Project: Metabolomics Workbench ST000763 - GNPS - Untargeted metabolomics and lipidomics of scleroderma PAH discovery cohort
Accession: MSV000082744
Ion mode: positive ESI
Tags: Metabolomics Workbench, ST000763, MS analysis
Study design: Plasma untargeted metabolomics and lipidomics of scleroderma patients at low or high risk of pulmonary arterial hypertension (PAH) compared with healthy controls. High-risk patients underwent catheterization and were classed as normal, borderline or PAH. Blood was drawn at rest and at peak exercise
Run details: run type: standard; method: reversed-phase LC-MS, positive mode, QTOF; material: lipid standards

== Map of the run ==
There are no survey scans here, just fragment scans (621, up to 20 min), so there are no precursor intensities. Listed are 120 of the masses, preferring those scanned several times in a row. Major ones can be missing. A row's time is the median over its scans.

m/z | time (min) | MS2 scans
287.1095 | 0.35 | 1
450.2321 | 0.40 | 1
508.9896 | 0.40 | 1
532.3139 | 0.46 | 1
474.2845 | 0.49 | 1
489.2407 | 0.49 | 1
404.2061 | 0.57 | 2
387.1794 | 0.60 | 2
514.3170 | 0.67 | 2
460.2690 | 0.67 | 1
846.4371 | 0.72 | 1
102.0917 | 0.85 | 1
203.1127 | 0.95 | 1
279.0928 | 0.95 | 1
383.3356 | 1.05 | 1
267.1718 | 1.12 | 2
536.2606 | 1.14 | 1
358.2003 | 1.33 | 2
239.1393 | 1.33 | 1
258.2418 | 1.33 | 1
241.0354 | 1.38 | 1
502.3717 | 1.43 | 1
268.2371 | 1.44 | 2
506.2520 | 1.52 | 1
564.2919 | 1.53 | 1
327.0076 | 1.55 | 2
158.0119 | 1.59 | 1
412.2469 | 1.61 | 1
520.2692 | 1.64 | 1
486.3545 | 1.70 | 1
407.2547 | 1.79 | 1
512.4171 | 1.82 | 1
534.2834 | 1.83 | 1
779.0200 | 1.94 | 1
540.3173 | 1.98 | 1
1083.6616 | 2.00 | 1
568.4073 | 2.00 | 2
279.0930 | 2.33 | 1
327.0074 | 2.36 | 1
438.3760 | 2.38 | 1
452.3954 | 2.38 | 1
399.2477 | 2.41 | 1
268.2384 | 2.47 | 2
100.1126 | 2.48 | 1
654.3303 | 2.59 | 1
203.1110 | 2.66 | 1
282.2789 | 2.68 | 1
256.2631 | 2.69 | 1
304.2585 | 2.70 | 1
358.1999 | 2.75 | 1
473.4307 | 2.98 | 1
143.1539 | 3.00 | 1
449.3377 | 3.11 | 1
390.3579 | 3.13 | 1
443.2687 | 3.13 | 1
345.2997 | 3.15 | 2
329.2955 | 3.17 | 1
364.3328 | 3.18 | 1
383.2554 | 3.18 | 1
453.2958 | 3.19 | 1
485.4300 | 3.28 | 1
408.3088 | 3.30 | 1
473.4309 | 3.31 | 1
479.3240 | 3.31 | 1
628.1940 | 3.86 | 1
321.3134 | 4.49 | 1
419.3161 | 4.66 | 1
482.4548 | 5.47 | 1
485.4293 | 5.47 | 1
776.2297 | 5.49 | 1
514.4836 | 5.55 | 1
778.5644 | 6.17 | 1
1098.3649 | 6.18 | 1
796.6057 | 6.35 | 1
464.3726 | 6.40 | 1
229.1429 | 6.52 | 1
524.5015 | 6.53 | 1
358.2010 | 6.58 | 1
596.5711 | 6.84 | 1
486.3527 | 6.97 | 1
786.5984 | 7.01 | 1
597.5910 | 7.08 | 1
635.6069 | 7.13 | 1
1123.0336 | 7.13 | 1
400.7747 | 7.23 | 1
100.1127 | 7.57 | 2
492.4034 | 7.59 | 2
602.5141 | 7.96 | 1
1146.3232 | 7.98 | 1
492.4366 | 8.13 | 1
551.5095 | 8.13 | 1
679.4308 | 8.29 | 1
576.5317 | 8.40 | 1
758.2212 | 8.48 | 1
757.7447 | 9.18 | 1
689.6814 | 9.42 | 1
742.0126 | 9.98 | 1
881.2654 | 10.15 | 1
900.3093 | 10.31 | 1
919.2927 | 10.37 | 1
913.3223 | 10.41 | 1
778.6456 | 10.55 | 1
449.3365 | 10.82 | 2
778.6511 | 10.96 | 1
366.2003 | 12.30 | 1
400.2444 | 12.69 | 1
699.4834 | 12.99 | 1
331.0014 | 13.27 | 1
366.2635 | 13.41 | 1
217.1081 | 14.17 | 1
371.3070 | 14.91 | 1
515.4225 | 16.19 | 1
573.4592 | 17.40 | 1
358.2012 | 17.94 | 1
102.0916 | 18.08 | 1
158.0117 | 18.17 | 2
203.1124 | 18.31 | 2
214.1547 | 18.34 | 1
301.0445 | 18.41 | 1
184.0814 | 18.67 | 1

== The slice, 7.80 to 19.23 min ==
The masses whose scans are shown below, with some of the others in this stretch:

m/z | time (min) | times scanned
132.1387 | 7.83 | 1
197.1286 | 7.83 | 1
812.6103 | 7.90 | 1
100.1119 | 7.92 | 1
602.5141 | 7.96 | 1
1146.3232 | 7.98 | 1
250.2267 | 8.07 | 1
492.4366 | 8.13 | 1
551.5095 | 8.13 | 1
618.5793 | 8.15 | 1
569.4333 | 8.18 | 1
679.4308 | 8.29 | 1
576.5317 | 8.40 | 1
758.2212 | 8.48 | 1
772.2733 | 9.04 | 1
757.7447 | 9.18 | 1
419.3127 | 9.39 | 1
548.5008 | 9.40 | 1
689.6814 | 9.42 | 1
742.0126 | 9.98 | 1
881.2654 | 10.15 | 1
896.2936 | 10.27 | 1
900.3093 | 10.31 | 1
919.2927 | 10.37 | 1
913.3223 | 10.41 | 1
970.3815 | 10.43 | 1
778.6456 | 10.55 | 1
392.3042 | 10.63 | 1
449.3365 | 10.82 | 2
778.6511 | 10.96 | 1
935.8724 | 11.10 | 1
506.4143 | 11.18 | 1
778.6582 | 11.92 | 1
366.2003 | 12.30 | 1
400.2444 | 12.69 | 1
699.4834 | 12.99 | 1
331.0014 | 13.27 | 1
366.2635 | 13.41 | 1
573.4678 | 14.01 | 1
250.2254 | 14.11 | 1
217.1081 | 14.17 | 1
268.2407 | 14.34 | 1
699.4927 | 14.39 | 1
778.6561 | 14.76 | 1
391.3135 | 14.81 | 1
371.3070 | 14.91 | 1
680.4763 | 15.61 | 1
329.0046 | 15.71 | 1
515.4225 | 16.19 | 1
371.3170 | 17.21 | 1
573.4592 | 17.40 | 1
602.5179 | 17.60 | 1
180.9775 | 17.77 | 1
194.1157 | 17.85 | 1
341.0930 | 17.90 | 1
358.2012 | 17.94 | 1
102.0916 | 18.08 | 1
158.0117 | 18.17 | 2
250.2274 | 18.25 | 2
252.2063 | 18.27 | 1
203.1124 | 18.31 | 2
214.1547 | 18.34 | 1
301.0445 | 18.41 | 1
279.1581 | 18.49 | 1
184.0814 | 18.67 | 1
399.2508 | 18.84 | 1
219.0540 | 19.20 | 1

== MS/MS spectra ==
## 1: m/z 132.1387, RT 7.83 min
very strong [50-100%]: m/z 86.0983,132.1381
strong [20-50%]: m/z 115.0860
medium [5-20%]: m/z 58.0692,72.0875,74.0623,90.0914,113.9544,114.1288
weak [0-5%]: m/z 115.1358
Best ion formula, uncertain: C7H18NO+. This scan alone may not settle the call. Much of the strong signal is not assigned to this ion.

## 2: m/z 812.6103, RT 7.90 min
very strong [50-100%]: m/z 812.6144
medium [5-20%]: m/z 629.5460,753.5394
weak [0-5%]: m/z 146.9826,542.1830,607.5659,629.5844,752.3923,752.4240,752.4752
Best ion formula, uncertain: C44H88NNaO8P+. Confidence 0.72.
Annotated peaks: m/z 812.6144 C44H88NNaO8P+ precursor; m/z 753.5394 C41H79NaO8P+ loss of C3H9N; m/z 146.9826 C2H5NaO4P+

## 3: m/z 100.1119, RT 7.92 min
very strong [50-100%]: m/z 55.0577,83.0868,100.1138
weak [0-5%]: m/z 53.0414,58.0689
Precursor loses NH3 to 83.0868. By mass alone: 83.0868 C6H11+.

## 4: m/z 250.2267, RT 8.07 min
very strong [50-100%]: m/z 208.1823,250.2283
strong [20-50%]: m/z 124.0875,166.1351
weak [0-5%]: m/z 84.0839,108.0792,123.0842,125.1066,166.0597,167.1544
Likely formula C15H27N3 ([M+H]+, ion C15H28N3+). Confidence 0.86.
Annotated peaks: m/z 250.2283 C15H28N3+ precursor; m/z 208.1823 C12H22N3+ loss of C3H6; m/z 167.1544 C10H19N2+ loss of C5H9N; m/z 166.1351 C9H16N3+ loss of C6H12; m/z 125.1066 C7H13N2+ loss of C8H15N; m/z 124.0875 C6H10N3+ loss of C9H18

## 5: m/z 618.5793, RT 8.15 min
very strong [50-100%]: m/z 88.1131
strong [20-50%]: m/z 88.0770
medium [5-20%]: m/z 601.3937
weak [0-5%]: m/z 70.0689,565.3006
Best ion formula, uncertain: C40H76NO3+. Confidence 0.61.
Annotated peaks: m/z 88.1131 C5H14N+; m/z 88.0770 C4H10NO+

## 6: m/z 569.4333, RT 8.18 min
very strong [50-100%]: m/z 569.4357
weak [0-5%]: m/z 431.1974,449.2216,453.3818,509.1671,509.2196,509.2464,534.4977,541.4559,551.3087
Ion formula C35H62KO3+; adduct and structure open. This ion alone may not settle the call.

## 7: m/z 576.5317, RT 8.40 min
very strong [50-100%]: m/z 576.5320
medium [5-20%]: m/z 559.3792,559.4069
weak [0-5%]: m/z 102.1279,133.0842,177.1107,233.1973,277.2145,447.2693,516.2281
By mass alone: 102.1279 C6H16N+.

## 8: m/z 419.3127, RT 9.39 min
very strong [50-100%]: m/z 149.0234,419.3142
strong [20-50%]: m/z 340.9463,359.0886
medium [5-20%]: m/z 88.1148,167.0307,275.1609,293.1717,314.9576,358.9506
Best ion formula, uncertain: C26H43O4+. This scan alone may not settle the call.

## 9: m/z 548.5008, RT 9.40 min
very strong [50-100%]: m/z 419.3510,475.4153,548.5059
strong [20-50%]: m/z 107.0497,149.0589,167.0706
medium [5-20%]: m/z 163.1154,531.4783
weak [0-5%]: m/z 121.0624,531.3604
Likely Irganox 1076, CCCCCCCCCCCCCCCCCCOC(=O)CCc1cc(C(C)(C)C)c(O)c(C(C)(C)C)c1 or a close isomer (C35H62O3, [M+NH4]+). Confidence 0.87. Class: Fatty Acyls.
Annotated peaks: m/z 548.5059 C35H66NO3+ precursor; m/z 531.4783 C35H63O3+ loss of NH3; m/z 475.4153 C31H55O3+ loss of C4H11N; m/z 419.3510 C27H47O3+ loss of C8H19N; m/z 167.0706 C9H11O3+; m/z 149.0589 C9H9O2+; m/z 107.0497 C7H7O+
Chance of each structure for C35H62O3 [M+NH4]+: Irganox 1076, CCCCCCCCCCCCCCCCCCOC(=O)CCc1cc(C(C)(C)C)c(O)c(C(C)(C)C)c1 (39%); octadecyl 3-(2,3-ditert-butyl-4-hydroxyphenyl)propanoate, CCCCCCCCCCCCCCCCCCOC(=O)CCc1ccc(O)c(C(C)(C)C)c1C(C)(C)C (3%); something else (58%)

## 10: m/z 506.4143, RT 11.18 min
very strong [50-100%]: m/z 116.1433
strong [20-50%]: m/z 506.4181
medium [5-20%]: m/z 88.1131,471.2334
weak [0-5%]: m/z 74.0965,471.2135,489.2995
By mass alone: 116.1433 C7H18N+, 88.1131 C5H14N+.

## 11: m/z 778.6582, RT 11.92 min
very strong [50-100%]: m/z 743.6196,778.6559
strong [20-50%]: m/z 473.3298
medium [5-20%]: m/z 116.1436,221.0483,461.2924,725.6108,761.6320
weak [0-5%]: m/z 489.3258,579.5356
Precursor loses NH3 to 761.6320, H2O + NH3 to 743.6196. By mass alone: 116.1436 C7H18N+.

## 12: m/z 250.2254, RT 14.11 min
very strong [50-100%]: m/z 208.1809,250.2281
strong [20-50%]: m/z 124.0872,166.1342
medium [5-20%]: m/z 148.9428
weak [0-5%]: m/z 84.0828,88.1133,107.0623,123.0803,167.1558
Likely formula C15H27N3 ([M+H]+, ion C15H28N3+). Confidence 0.73.
Annotated peaks: m/z 250.2281 C15H28N3+ precursor; m/z 208.1809 C12H22N3+ loss of C3H6; m/z 167.1558 C10H19N2+ loss of C5H9N; m/z 166.1342 C9H16N3+ loss of C6H12; m/z 124.0872 C6H10N3+ loss of C9H18; m/z 88.1133 C5H14N+ loss of C10H14N2

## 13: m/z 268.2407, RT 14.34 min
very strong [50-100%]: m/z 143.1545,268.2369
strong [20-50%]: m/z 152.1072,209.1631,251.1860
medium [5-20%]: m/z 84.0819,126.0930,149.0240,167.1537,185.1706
By mass alone: 84.0819 C5H10N+.

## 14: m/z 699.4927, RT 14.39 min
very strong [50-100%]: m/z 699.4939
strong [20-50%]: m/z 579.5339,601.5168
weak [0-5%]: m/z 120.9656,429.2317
Likely formula C37H73O8P ([M+Na]+, ion C37H73NaO8P+). Confidence 0.80. Class: Glycerophospholipids.
Annotated peaks: m/z 699.4939 C37H73NaO8P+ precursor; m/z 601.5168 C37H70NaO4+ loss of H3PO4; m/z 579.5339 C35H72NaO4+ loss of C2HO4P

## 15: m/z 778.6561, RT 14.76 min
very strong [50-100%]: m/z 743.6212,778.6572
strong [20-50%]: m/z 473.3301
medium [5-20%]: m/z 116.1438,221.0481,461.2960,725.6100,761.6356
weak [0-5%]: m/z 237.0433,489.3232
Precursor loses H2O + NH3 to 743.6212. By mass alone: 116.1438 C7H18N+.

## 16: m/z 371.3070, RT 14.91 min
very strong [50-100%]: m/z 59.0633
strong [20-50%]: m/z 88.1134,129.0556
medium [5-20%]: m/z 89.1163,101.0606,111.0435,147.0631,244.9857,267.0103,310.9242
By mass alone: 129.0556 C6H9O3+, 101.0606 C5H9O2+, 88.1134 C5H14N+.

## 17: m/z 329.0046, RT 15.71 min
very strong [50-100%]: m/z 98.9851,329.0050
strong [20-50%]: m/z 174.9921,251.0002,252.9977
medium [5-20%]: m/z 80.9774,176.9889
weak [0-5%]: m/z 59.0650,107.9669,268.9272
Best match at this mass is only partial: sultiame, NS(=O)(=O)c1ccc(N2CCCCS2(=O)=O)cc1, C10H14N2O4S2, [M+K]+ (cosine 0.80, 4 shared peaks).

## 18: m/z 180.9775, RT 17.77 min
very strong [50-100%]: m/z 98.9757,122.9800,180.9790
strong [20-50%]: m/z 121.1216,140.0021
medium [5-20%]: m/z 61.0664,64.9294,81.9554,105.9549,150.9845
Reads as inorganic or metal-containing ion. Confidence 0.80.

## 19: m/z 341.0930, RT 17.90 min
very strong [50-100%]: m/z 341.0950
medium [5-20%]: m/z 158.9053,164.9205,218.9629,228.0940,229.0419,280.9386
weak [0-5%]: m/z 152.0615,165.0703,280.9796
Best ion formula, uncertain: C19H18O4P+.

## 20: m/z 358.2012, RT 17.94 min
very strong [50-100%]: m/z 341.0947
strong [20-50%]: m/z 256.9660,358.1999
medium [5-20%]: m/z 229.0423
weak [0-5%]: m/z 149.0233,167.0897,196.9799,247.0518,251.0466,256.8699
Best ion formula, uncertain: C21H28NO4+. This spectrum alone may not be enough to confirm it. Much of the strong signal is not assigned to this ion.

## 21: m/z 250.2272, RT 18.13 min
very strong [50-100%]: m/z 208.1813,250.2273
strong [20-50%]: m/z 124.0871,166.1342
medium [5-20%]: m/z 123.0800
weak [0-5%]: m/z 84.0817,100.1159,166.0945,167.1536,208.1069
Likely formula C15H27N3 ([M+H]+, ion C15H28N3+). Confidence 0.85.
Annotated peaks: m/z 250.2273 C15H28N3+ precursor; m/z 208.1813 C12H22N3+ loss of C3H6; m/z 167.1536 C10H19N2+ loss of C5H9N; m/z 166.1342 C9H16N3+ loss of C6H12; m/z 124.0871 C6H10N3+ loss of C9H18; m/z 84.0817 C5H10N+ loss of C10H18N2

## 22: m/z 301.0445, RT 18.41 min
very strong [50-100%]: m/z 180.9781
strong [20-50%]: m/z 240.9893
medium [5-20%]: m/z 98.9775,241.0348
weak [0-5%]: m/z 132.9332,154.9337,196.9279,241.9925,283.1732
Reads as inorganic or metal-containing ion. Confidence 0.80.

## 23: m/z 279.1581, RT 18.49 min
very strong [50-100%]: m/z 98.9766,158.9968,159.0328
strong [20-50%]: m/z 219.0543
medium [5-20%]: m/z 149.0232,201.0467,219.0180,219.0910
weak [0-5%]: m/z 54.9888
Reads as calcium adduct ion (CaC10H27N2O4+). Confidence 0.73.

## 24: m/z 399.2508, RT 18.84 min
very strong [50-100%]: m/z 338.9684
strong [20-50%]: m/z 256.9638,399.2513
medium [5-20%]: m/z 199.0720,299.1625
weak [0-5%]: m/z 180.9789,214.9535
Best ion formula, uncertain: C18H40O7P+. Much of the strong signal is not assigned to this ion.

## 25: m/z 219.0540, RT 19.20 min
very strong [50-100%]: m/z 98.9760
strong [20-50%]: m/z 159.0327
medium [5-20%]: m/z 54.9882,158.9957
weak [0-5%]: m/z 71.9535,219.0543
Reads as metal adduct ion. Confidence 0.60.

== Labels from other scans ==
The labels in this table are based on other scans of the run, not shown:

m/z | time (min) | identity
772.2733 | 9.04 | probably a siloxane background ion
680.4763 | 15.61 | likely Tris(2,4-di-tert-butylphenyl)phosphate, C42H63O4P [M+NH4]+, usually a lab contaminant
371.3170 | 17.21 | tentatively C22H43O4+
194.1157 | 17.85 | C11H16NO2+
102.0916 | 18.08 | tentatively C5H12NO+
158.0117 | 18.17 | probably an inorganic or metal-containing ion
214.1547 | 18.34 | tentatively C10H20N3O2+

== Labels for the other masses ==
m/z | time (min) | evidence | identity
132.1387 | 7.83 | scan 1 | tentatively C7H18NO+ (the spectrum may be mixed)
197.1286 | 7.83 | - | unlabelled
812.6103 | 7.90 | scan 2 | tentatively C44H88NNaO8P+
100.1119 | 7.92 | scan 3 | unlabelled
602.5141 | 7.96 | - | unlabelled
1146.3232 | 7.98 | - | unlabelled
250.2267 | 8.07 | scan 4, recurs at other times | probably C15H27N3 [M+H]+ (perhaps background, or a peak's tail)
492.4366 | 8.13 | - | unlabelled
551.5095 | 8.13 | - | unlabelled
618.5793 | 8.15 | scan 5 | tentatively C40H76NO3+
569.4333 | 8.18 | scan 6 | probably C35H62KO3+
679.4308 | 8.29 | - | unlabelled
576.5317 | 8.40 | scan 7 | unlabelled
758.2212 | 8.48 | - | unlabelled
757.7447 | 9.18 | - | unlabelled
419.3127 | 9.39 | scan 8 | tentatively C26H43O4+
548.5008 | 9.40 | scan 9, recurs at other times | likely Irganox 1076 or an isomer, C35H62O3 [M+NH4]+, usually a lab contaminant (perhaps background, or a peak's tail)
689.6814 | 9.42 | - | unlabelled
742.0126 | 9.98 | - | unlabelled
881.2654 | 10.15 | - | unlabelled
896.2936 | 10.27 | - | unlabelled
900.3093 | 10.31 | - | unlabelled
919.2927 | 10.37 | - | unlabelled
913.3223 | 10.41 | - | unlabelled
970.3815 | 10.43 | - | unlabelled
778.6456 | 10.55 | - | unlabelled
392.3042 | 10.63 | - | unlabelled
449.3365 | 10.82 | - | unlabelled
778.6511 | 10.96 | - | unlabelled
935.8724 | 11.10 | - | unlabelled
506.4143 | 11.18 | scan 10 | unlabelled
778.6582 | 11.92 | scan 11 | unlabelled
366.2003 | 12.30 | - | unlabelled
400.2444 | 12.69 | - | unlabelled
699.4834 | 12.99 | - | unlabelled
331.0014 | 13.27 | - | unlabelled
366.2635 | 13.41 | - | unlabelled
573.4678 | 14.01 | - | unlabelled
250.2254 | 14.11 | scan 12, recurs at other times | probably C15H27N3 [M+H]+ (perhaps background, or a peak's tail)
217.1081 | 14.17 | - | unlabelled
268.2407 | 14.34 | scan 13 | unlabelled
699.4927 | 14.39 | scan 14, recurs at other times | probably C37H73O8P [M+Na]+ (perhaps background, or a peak's tail)
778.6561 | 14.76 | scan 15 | unlabelled
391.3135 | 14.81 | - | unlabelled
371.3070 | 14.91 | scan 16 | unlabelled
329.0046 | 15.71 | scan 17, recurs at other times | unlabelled (perhaps background, or a peak's tail)
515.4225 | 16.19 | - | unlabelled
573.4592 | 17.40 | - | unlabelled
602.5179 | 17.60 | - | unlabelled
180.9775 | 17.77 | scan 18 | probably an inorganic or metal-containing ion
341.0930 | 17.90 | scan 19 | tentatively C19H18O4P+
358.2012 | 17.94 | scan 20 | tentatively C21H28NO4+ (the spectrum may be mixed)
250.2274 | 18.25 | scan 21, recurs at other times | probably C15H27N3 [M+H]+ (perhaps background, or a peak's tail)
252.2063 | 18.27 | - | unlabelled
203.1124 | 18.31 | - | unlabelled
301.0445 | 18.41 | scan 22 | probably an inorganic or metal-containing ion
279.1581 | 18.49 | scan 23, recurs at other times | probably a calcium adduct ion (perhaps background, or a peak's tail)
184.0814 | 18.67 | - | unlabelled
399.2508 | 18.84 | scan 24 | tentatively C18H40O7P+ (the spectrum may be mixed)
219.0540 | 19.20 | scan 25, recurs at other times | probably a metal adduct ion (perhaps background, or a peak's tail)